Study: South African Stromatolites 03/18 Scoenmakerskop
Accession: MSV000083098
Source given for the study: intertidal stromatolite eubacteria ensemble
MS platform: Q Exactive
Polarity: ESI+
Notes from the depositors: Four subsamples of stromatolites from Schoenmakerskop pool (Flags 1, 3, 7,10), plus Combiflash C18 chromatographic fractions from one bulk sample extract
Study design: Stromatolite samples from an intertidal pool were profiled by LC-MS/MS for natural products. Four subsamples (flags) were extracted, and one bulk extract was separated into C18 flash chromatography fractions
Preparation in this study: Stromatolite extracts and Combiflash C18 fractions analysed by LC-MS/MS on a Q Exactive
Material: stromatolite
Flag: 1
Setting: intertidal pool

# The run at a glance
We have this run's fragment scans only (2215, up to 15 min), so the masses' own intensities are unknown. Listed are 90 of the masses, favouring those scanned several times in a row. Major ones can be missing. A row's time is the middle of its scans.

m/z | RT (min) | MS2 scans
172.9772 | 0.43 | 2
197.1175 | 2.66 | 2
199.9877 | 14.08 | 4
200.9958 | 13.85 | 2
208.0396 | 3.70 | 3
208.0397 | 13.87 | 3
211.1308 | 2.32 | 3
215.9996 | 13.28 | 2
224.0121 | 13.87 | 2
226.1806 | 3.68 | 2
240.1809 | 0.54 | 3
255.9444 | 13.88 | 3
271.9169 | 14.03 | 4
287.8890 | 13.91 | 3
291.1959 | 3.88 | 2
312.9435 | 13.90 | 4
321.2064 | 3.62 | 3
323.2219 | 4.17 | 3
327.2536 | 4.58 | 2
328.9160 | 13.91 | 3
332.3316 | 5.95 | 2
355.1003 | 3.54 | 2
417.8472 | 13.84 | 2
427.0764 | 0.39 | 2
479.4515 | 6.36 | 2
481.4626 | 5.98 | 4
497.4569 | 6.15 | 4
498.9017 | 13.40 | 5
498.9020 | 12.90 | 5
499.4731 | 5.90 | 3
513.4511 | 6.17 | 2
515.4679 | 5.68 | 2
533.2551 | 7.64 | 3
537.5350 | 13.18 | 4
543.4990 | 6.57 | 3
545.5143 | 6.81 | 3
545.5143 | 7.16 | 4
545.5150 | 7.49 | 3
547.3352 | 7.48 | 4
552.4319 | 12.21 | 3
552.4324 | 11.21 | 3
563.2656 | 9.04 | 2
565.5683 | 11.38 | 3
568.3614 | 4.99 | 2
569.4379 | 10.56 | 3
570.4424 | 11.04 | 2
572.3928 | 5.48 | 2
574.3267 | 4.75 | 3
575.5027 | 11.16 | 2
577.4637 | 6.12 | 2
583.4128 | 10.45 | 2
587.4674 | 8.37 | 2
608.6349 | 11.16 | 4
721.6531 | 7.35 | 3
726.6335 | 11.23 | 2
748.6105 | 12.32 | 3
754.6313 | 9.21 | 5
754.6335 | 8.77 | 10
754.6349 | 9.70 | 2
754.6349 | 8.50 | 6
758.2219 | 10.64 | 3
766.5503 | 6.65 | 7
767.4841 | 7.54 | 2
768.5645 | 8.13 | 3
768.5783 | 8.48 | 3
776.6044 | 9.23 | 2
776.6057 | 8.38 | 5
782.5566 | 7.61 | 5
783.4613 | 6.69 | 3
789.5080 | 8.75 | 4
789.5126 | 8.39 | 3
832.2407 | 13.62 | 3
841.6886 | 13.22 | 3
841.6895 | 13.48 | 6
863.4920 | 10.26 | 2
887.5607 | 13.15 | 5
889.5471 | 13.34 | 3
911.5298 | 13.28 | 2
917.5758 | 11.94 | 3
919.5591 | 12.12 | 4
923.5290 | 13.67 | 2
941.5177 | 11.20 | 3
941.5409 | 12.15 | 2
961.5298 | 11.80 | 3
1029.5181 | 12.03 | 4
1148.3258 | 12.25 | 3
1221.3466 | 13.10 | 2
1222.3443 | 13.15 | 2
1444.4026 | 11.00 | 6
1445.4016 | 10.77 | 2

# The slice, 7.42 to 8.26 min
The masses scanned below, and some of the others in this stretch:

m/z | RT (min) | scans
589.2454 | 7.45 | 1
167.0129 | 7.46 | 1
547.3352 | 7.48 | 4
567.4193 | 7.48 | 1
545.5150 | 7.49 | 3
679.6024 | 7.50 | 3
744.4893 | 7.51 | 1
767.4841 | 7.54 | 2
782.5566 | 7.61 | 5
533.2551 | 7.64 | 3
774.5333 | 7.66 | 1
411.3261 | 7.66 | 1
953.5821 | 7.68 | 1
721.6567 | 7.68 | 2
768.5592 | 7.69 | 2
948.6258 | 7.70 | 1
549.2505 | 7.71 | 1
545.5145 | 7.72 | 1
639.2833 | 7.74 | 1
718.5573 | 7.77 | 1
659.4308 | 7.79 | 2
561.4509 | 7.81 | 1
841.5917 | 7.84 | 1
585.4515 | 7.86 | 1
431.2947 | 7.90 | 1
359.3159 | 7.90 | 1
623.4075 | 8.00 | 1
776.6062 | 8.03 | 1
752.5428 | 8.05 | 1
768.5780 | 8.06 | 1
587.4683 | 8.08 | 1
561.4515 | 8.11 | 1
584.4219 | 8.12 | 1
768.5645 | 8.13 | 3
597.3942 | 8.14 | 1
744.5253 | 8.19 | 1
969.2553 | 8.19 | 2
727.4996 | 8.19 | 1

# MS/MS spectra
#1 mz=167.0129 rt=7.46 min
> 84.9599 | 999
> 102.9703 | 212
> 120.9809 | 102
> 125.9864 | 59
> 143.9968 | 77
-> Likely inorganic or metal-containing ion. Confidence 0.80.

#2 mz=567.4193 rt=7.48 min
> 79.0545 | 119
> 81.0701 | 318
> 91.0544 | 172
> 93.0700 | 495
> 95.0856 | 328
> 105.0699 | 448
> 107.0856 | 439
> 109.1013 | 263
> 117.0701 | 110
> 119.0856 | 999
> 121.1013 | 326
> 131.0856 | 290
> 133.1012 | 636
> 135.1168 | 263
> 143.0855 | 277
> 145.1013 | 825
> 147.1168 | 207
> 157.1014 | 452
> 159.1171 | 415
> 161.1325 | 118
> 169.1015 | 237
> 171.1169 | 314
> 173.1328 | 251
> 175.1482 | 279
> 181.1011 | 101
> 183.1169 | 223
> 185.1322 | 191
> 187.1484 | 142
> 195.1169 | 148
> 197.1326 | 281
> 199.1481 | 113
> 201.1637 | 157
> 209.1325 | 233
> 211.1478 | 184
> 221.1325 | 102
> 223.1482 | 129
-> The ion is C40H55O2+. Confidence 1.00. Class: Prenol lipids.
Assigned peaks: 223.1482 = C17H19+; 221.1325 = C17H17+; 211.1478 = C16H19+; 209.1325 = C16H17+; 201.1637 = C15H21+; 199.1481 = C15H19+; 197.1326 = C15H17+; 195.1169 = C15H15+; 187.1484 = C14H19+; 185.1322 = C14H17+; 183.1169 = C14H15+; 181.1011 = C14H13+; 175.1482 = C13H19+; 173.1328 = C13H17+; 171.1169 = C13H15+; 169.1015 = C13H13+; 161.1325 = C12H17+; 159.1171 = C12H15+; 157.1014 = C12H13+; 147.1168 = C11H15+; 145.1013 = C11H13+; 143.0855 = C11H11+; 135.1168 = C10H15+; 133.1012 = C10H13+; 131.0856 = C10H11+; 121.1013 = C9H13+; 119.0856 = C9H11+; 117.0701 = C9H9+; 109.1013 = C8H13+; 107.0856 = C8H11+; 105.0699 = C8H9+; 95.0856 = C7H11+; 93.0700 = C7H9+; 91.0544 = C7H7+; 81.0701 = C6H9+; 79.0545 = C6H7+

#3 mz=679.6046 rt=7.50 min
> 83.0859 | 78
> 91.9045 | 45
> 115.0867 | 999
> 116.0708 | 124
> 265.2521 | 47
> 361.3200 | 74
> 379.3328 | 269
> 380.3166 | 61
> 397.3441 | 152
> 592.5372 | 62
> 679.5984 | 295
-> Fragments with one fitting formula: 116.0708 C5H10NO2+, 115.0867 C5H11N2O+, 83.0859 C6H11+. Formula: undetermined. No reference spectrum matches.

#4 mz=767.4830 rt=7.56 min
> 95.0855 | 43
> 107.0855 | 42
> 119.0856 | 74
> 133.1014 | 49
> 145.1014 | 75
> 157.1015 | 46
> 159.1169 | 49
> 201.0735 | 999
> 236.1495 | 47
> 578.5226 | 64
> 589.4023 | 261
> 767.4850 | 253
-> C47H68NaO7+; most likely C47H68O7 as [M+Na]+. No structure assigned. Confidence 0.92. Class: Prenol lipids.
Assigned peaks: 767.4850 = C47H68NaO7+ precursor; 589.4023 = C40H54NaO2+; 201.0735 = C7H14NaO5+; 159.1169 = C12H15+; 157.1015 = C12H13+; 145.1014 = C11H13+; 133.1014 = C10H13+; 119.0856 = C9H11+; 107.0855 = C8H11+; 95.0855 = C7H11+

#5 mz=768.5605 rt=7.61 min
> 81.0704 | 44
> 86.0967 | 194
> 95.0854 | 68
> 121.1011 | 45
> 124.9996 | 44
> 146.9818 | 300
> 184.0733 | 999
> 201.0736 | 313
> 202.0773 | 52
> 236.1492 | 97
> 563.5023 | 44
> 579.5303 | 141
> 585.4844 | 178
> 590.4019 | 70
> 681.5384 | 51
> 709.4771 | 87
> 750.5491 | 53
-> Fragments with one fitting formula: 95.0854 C7H11+, 86.0967 C5H12N+. Formula: undetermined. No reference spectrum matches.

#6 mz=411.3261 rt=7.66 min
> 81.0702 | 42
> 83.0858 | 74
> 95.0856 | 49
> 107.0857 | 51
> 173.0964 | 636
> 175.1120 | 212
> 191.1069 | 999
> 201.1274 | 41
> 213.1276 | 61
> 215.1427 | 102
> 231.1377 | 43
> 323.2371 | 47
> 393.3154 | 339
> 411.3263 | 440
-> The ion is C28H43O2+. Confidence 1.00. Class: Steroids and steroid derivatives.
Assigned peaks: 411.3263 = C28H43O2+ precursor; 393.3154 = C28H41O+ (H2O lost); 323.2371 = C23H31O+ (C5H12O lost); 231.1377 = C15H19O2+; 215.1427 = C15H19O+; 213.1276 = C15H17O+; 201.1274 = C14H17O+; 191.1069 = C12H15O2+; 175.1120 = C12H15O+; 173.0964 = C12H13O+; 107.0857 = C8H11+; 95.0856 = C7H11+; 83.0858 = C6H11+; 81.0702 = C6H9+

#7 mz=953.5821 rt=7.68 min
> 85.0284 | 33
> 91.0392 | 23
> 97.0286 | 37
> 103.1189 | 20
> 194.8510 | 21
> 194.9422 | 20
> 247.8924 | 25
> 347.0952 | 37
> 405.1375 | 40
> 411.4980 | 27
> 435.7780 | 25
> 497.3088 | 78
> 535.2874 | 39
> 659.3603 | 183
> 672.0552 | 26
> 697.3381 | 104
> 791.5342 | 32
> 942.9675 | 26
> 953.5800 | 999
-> Fragments with one fitting formula: 97.0286 C5H5O2+, 91.0392 C3H7O3+, 85.0284 C4H5O2+. Formula: undetermined. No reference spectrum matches.

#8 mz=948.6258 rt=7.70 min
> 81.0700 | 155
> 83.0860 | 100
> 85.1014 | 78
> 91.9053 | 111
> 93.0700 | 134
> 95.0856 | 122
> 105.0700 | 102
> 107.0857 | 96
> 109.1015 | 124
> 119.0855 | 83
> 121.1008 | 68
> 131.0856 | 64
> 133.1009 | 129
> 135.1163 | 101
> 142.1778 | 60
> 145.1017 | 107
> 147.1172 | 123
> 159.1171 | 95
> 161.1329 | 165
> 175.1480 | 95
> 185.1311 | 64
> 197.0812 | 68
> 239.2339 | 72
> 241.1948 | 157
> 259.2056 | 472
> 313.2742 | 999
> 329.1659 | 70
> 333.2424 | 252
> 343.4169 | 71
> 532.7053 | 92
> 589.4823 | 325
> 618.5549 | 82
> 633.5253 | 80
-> Fragments with one fitting formula: 161.1329 C12H17+, 159.1171 C12H15+, 147.1172 C11H15+, 145.1017 C11H13+, 135.1163 C10H15+, 133.1009 C10H13+, 131.0856 C10H11+, 121.1008 C9H13+, 119.0855 C9H11+, 109.1015 C8H13+, 107.0857 C8H11+, 105.0700 C8H9+, 95.0856 C7H11+, 93.0700 C7H9+, 85.1014 C6H13+, 83.0860 C6H11+, 81.0700 C6H9+. Formula: undetermined. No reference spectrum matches.

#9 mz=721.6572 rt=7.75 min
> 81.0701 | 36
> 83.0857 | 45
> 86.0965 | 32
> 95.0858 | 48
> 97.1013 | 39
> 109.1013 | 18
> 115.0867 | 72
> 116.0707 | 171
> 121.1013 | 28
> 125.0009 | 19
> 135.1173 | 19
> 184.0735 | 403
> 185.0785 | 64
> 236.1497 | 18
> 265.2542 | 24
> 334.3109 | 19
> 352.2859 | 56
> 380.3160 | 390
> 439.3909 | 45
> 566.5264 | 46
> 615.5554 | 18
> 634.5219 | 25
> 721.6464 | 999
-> Fragments with one fitting formula: 121.1013 C9H13+, 116.0707 C5H10NO2+, 115.0867 C5H11N2O+, 97.1013 C7H13+, 95.0858 C7H11+, 86.0965 C5H12N+, 83.0857 C6H11+, 81.0701 C6H9+. Formula: undetermined. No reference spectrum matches.

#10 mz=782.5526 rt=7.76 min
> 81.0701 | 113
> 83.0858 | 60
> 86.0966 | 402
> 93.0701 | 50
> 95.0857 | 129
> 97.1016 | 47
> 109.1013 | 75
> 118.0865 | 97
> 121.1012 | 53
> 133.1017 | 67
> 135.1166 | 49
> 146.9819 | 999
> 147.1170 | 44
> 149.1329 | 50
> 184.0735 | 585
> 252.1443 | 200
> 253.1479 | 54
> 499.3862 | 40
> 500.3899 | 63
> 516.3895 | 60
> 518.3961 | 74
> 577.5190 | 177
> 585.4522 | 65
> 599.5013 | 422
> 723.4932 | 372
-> Fragments with one fitting formula: 149.1329 C11H17+, 133.1017 C10H13+, 121.1012 C9H13+, 118.0865 C5H12NO2+, 109.1013 C8H13+, 95.0857 C7H11+, 93.0701 C7H9+, 86.0966 C5H12N+, 83.0858 C6H11+, 81.0701 C6H9+. Formula: undetermined. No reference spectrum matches.

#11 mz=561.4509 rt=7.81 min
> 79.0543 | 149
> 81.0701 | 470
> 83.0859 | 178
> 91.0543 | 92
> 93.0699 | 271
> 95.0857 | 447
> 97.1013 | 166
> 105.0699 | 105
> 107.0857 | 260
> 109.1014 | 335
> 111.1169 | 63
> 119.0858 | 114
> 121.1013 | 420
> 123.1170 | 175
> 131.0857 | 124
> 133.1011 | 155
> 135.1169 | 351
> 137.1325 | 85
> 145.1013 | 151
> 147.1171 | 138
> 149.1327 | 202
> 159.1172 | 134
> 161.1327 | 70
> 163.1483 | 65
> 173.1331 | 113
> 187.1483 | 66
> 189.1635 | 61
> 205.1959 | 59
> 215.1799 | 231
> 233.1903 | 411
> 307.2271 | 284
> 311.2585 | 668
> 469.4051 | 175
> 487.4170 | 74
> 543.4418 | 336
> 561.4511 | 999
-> The ion is C35H61O5+. Confidence 0.99. Class: Glycerolipids.
Assigned peaks: 561.4511 = C35H61O5+ precursor; 543.4418 = C35H59O4+ (H2O lost); 487.4170 = C32H55O3+ (C3H6O2 lost); 469.4051 = C32H53O2+ (C3H8O3 lost); 311.2585 = C19H35O3+; 307.2271 = C19H31O3+; 233.1903 = C16H25O+; 215.1799 = C16H23+; 205.1959 = C15H25+; 189.1635 = C14H21+; 187.1483 = C14H19+; 173.1331 = C13H17+; 163.1483 = C12H19+; 161.1327 = C12H17+; 159.1172 = C12H15+; 149.1327 = C11H17+; 147.1171 = C11H15+; 145.1013 = C11H13+; 137.1325 = C10H17+; 135.1169 = C10H15+; 133.1011 = C10H13+; 131.0857 = C10H11+; 123.1170 = C9H15+; 121.1013 = C9H13+; 119.0858 = C9H11+; 111.1169 = C8H15+; 109.1014 = C8H13+; 107.0857 = C8H11+; 105.0699 = C8H9+; 97.1013 = C7H13+; 95.0857 = C7H11+; 93.0699 = C7H9+; 91.0543 = C7H7+; 83.0859 = C6H11+; 81.0701 = C6H9+; 79.0543 = C6H7+

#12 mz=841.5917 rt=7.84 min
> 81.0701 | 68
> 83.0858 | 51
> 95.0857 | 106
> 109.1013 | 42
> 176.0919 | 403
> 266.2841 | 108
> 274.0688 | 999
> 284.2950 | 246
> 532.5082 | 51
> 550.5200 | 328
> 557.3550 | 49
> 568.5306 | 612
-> Fragments with one fitting formula: 95.0857 C7H11+, 83.0858 C6H11+, 81.0701 C6H9+. Formula: undetermined. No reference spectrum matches.

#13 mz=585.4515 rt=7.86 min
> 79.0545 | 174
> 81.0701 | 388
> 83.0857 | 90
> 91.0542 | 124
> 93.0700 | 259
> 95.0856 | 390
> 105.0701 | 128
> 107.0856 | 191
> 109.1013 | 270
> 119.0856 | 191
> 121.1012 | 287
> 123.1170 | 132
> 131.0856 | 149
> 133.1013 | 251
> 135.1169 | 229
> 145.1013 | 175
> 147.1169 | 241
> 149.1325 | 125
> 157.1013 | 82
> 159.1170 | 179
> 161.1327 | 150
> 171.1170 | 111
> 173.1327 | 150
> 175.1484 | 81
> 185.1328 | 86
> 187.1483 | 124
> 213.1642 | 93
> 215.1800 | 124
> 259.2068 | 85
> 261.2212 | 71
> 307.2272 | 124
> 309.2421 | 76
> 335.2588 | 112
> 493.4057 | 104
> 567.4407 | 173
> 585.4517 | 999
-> The ion is C37H61O5+. Confidence 0.96.
Assigned peaks: 585.4517 = C37H61O5+ precursor; 567.4407 = C37H59O4+ (H2O lost); 493.4057 = C34H53O2+ (C3H8O3 lost); 335.2588 = C21H35O3+; 309.2421 = C19H33O3+; 307.2272 = C19H31O3+; 261.2212 = C18H29O+; 259.2068 = C18H27O+; 215.1800 = C16H23+; 213.1642 = C16H21+; 187.1483 = C14H19+; 185.1328 = C14H17+; 175.1484 = C13H19+; 173.1327 = C13H17+; 171.1170 = C13H15+; 161.1327 = C12H17+; 159.1170 = C12H15+; 157.1013 = C12H13+; 149.1325 = C11H17+; 147.1169 = C11H15+; 145.1013 = C11H13+; 135.1169 = C10H15+; 133.1013 = C10H13+; 131.0856 = C10H11+; 123.1170 = C9H15+; 121.1012 = C9H13+; 119.0856 = C9H11+; 109.1013 = C8H13+; 107.0856 = C8H11+; 105.0701 = C8H9+; 95.0856 = C7H11+; 93.0700 = C7H9+; 91.0542 = C7H7+; 83.0857 = C6H11+; 81.0701 = C6H9+; 79.0545 = C6H7+

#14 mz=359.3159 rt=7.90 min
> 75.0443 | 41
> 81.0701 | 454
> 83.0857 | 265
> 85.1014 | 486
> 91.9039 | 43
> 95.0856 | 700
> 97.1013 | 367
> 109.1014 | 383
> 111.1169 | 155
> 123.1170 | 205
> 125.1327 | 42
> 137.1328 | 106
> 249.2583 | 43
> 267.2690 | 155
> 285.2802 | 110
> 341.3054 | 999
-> [M+H]+ of C21H42O4. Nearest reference: MG 18:0; the fit is partial. Belongs to monoacylglycerol.
Assigned peaks: 341.3054 = C21H41O3+ (H2O lost); 285.2802 = C18H37O2+ (C3H6O2 lost); 267.2690 = C18H35O+ (C3H8O3 lost); 249.2583 = C18H33+; 137.1328 = C10H17+; 125.1327 = C9H17+; 123.1170 = C9H15+; 111.1169 = C8H15+; 109.1014 = C8H13+; 97.1013 = C7H13+; 95.0856 = C7H11+; 85.1014 = C6H13+; 83.0857 = C6H11+; 81.0701 = C6H9+; 75.0443 = C3H7O2+

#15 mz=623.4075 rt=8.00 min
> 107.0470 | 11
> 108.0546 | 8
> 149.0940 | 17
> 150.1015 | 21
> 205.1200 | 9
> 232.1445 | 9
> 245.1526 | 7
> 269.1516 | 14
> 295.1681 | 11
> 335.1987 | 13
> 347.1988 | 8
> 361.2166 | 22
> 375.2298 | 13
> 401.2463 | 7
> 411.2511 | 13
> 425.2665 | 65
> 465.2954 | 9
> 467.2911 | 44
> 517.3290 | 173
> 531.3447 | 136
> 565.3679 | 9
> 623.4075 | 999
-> C40H56NaO4+; most likely C40H56O4 as [M+Na]+. No structure assigned. Confidence 0.92. Class: Prenol lipids.
Assigned peaks: 623.4075 = C40H56NaO4+ precursor; 531.3447 = C33H48NaO4+ (C7H8 lost); 517.3290 = C32H46NaO4+; 467.2911 = C31H40NaO2+; 425.2665 = C25H38NaO4+; 411.2511 = C24H36NaO4+; 401.2463 = C26H34NaO2+; 375.2298 = C24H32NaO2+; 361.2166 = C25H29O2+; 347.1988 = C22H28NaO2+; 335.1987 = C21H28NaO2+; 295.1681 = C18H24NaO2+; 269.1516 = C16H22NaO2+; 205.1200 = C11H18NaO2+; 149.0940 = C8H14NaO+; 107.0470 = C5H8NaO+
Chance of each structure for C40H56O4 [M+Na]+: violaxanthin, CC(C=CC=C(C)C=CC12OC1(C)CC(O)CC2(C)C)=CC=CC=C(C)C=CC=C(C)C=CC12OC1(C)CC(O)CC2(C)C: 0.06; capsorubin, CC(C=CC=C(C)C=CC(=O)C1(C)CC(O)CC1(C)C)=CC=CC=C(C)C=CC=C(C)C=CC(=O)C1(C)CC(O)CC1(C)C: 0.05; 9'-cis-neoxanthin, CC(C=C=C1C(C)(C)CC(O)CC1(C)O)=CC=CC(C)=CC=CC=C(C)C=CC=C(C)C=CC12OC1(C)CC(O)CC2(C)C: 0.04; not listed: 0.85

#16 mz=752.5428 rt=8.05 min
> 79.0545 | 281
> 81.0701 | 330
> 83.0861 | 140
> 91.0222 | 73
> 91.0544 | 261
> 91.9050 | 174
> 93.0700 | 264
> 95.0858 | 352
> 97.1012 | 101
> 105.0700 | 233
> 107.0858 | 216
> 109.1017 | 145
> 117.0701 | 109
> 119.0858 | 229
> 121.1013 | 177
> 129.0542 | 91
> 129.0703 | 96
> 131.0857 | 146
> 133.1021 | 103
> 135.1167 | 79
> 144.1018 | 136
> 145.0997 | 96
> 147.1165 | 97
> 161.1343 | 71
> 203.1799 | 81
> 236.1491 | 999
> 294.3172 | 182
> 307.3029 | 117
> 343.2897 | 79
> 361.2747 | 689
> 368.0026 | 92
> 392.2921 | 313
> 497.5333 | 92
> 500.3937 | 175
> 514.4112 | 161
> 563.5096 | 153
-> Fragments with one fitting formula: 147.1165 C11H15+, 144.1018 C7H14NO2+, 135.1167 C10H15+, 131.0857 C10H11+, 129.0703 C10H9+, 121.1013 C9H13+, 119.0858 C9H11+, 117.0701 C9H9+, 109.1017 C8H13+, 107.0858 C8H11+, 105.0700 C8H9+, 97.1012 C7H13+, 95.0858 C7H11+, 93.0700 C7H9+, 91.0544 C7H7+, 83.0861 C6H11+, 81.0701 C6H9+, 79.0545 C6H7+. Often a marker: 91.0544 (benzyl or tropylium); isomers are possible. Formula candidates: C39H79NO10P+ 0.36. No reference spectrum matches.

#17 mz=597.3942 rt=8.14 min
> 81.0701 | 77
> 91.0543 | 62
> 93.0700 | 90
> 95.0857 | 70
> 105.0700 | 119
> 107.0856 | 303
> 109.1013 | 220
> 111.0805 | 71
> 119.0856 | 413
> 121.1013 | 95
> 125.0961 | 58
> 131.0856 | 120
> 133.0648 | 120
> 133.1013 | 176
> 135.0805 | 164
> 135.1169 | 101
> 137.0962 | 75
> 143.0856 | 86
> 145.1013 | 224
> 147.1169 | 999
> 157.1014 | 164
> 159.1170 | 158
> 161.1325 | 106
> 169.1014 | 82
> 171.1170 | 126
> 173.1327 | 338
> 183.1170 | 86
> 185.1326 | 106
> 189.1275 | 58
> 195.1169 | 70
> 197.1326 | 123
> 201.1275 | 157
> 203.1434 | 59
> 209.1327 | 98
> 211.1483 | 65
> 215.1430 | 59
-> The ion is C40H53O4+. Confidence 1.00. Class: Prenol lipids.
Assigned peaks: 215.1430 = C15H19O+; 211.1483 = C16H19+; 209.1327 = C16H17+; 203.1434 = C14H19O+; 201.1275 = C14H17O+; 197.1326 = C15H17+; 195.1169 = C15H15+; 189.1275 = C13H17O+; 185.1326 = C14H17+; 183.1170 = C14H15+; 173.1327 = C13H17+; 171.1170 = C13H15+; 169.1014 = C13H13+; 161.1325 = C12H17+; 159.1170 = C12H15+; 157.1014 = C12H13+; 147.1169 = C11H15+; 145.1013 = C11H13+; 143.0856 = C11H11+; 137.0962 = C9H13O+; 135.1169 = C10H15+; 135.0805 = C9H11O+; 133.1013 = C10H13+; 133.0648 = C9H9O+; 131.0856 = C10H11+; 125.0961 = C8H13O+; 121.1013 = C9H13+; 119.0856 = C9H11+; 111.0805 = C7H11O+; 109.1013 = C8H13+; 107.0856 = C8H11+; 105.0700 = C8H9+; 95.0857 = C7H11+; 93.0700 = C7H9+; 91.0543 = C7H7+; 81.0701 = C6H9+

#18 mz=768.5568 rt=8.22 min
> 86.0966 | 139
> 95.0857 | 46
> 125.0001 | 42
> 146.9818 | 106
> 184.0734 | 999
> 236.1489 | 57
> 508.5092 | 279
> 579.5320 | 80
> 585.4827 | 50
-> Ion formula probably C43H79NO8P+.
Assigned peaks: 508.5092 = C33H66NO2+; 236.1489 = C10H22NO5+; 184.0734 = C5H15NO4P+; 125.0001 = C2H6O4P+; 95.0857 = C7H11+; 86.0966 = C5H12N+

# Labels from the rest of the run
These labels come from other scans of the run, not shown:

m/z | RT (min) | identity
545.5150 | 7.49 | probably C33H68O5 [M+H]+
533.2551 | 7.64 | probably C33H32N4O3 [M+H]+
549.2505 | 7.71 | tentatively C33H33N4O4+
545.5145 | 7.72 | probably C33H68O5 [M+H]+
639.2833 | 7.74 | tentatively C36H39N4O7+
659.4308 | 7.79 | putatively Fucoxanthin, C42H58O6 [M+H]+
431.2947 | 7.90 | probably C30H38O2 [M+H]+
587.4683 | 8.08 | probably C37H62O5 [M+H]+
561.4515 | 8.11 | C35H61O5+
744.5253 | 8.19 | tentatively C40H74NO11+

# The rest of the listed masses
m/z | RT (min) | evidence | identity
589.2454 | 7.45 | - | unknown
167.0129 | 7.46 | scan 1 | probably an inorganic or metal-containing ion
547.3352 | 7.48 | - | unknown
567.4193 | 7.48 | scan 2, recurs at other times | C40H55O2+ (perhaps background, or a peak's tail)
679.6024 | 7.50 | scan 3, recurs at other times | unknown (perhaps background, or a peak's tail)
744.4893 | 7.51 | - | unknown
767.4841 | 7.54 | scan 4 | probably C47H68O7 [M+Na]+
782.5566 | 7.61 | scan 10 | unknown
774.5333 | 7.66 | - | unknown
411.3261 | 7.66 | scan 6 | C28H43O2+
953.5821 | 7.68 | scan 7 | unknown
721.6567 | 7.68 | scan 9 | unknown
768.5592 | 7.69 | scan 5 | unknown
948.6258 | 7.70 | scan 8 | unknown
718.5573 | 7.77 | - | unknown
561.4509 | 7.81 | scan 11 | C35H61O5+
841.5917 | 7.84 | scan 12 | unknown
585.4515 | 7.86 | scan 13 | C37H61O5+
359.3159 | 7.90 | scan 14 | tentatively MG 18:0 or an isomer, C21H42O4 [M+H]+
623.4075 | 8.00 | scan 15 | probably C40H56O4 [M+Na]+
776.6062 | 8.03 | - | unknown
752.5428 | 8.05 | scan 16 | unknown
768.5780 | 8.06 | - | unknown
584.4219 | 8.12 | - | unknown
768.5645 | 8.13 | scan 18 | tentatively C43H79NO8P+
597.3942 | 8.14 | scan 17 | C40H53O4+
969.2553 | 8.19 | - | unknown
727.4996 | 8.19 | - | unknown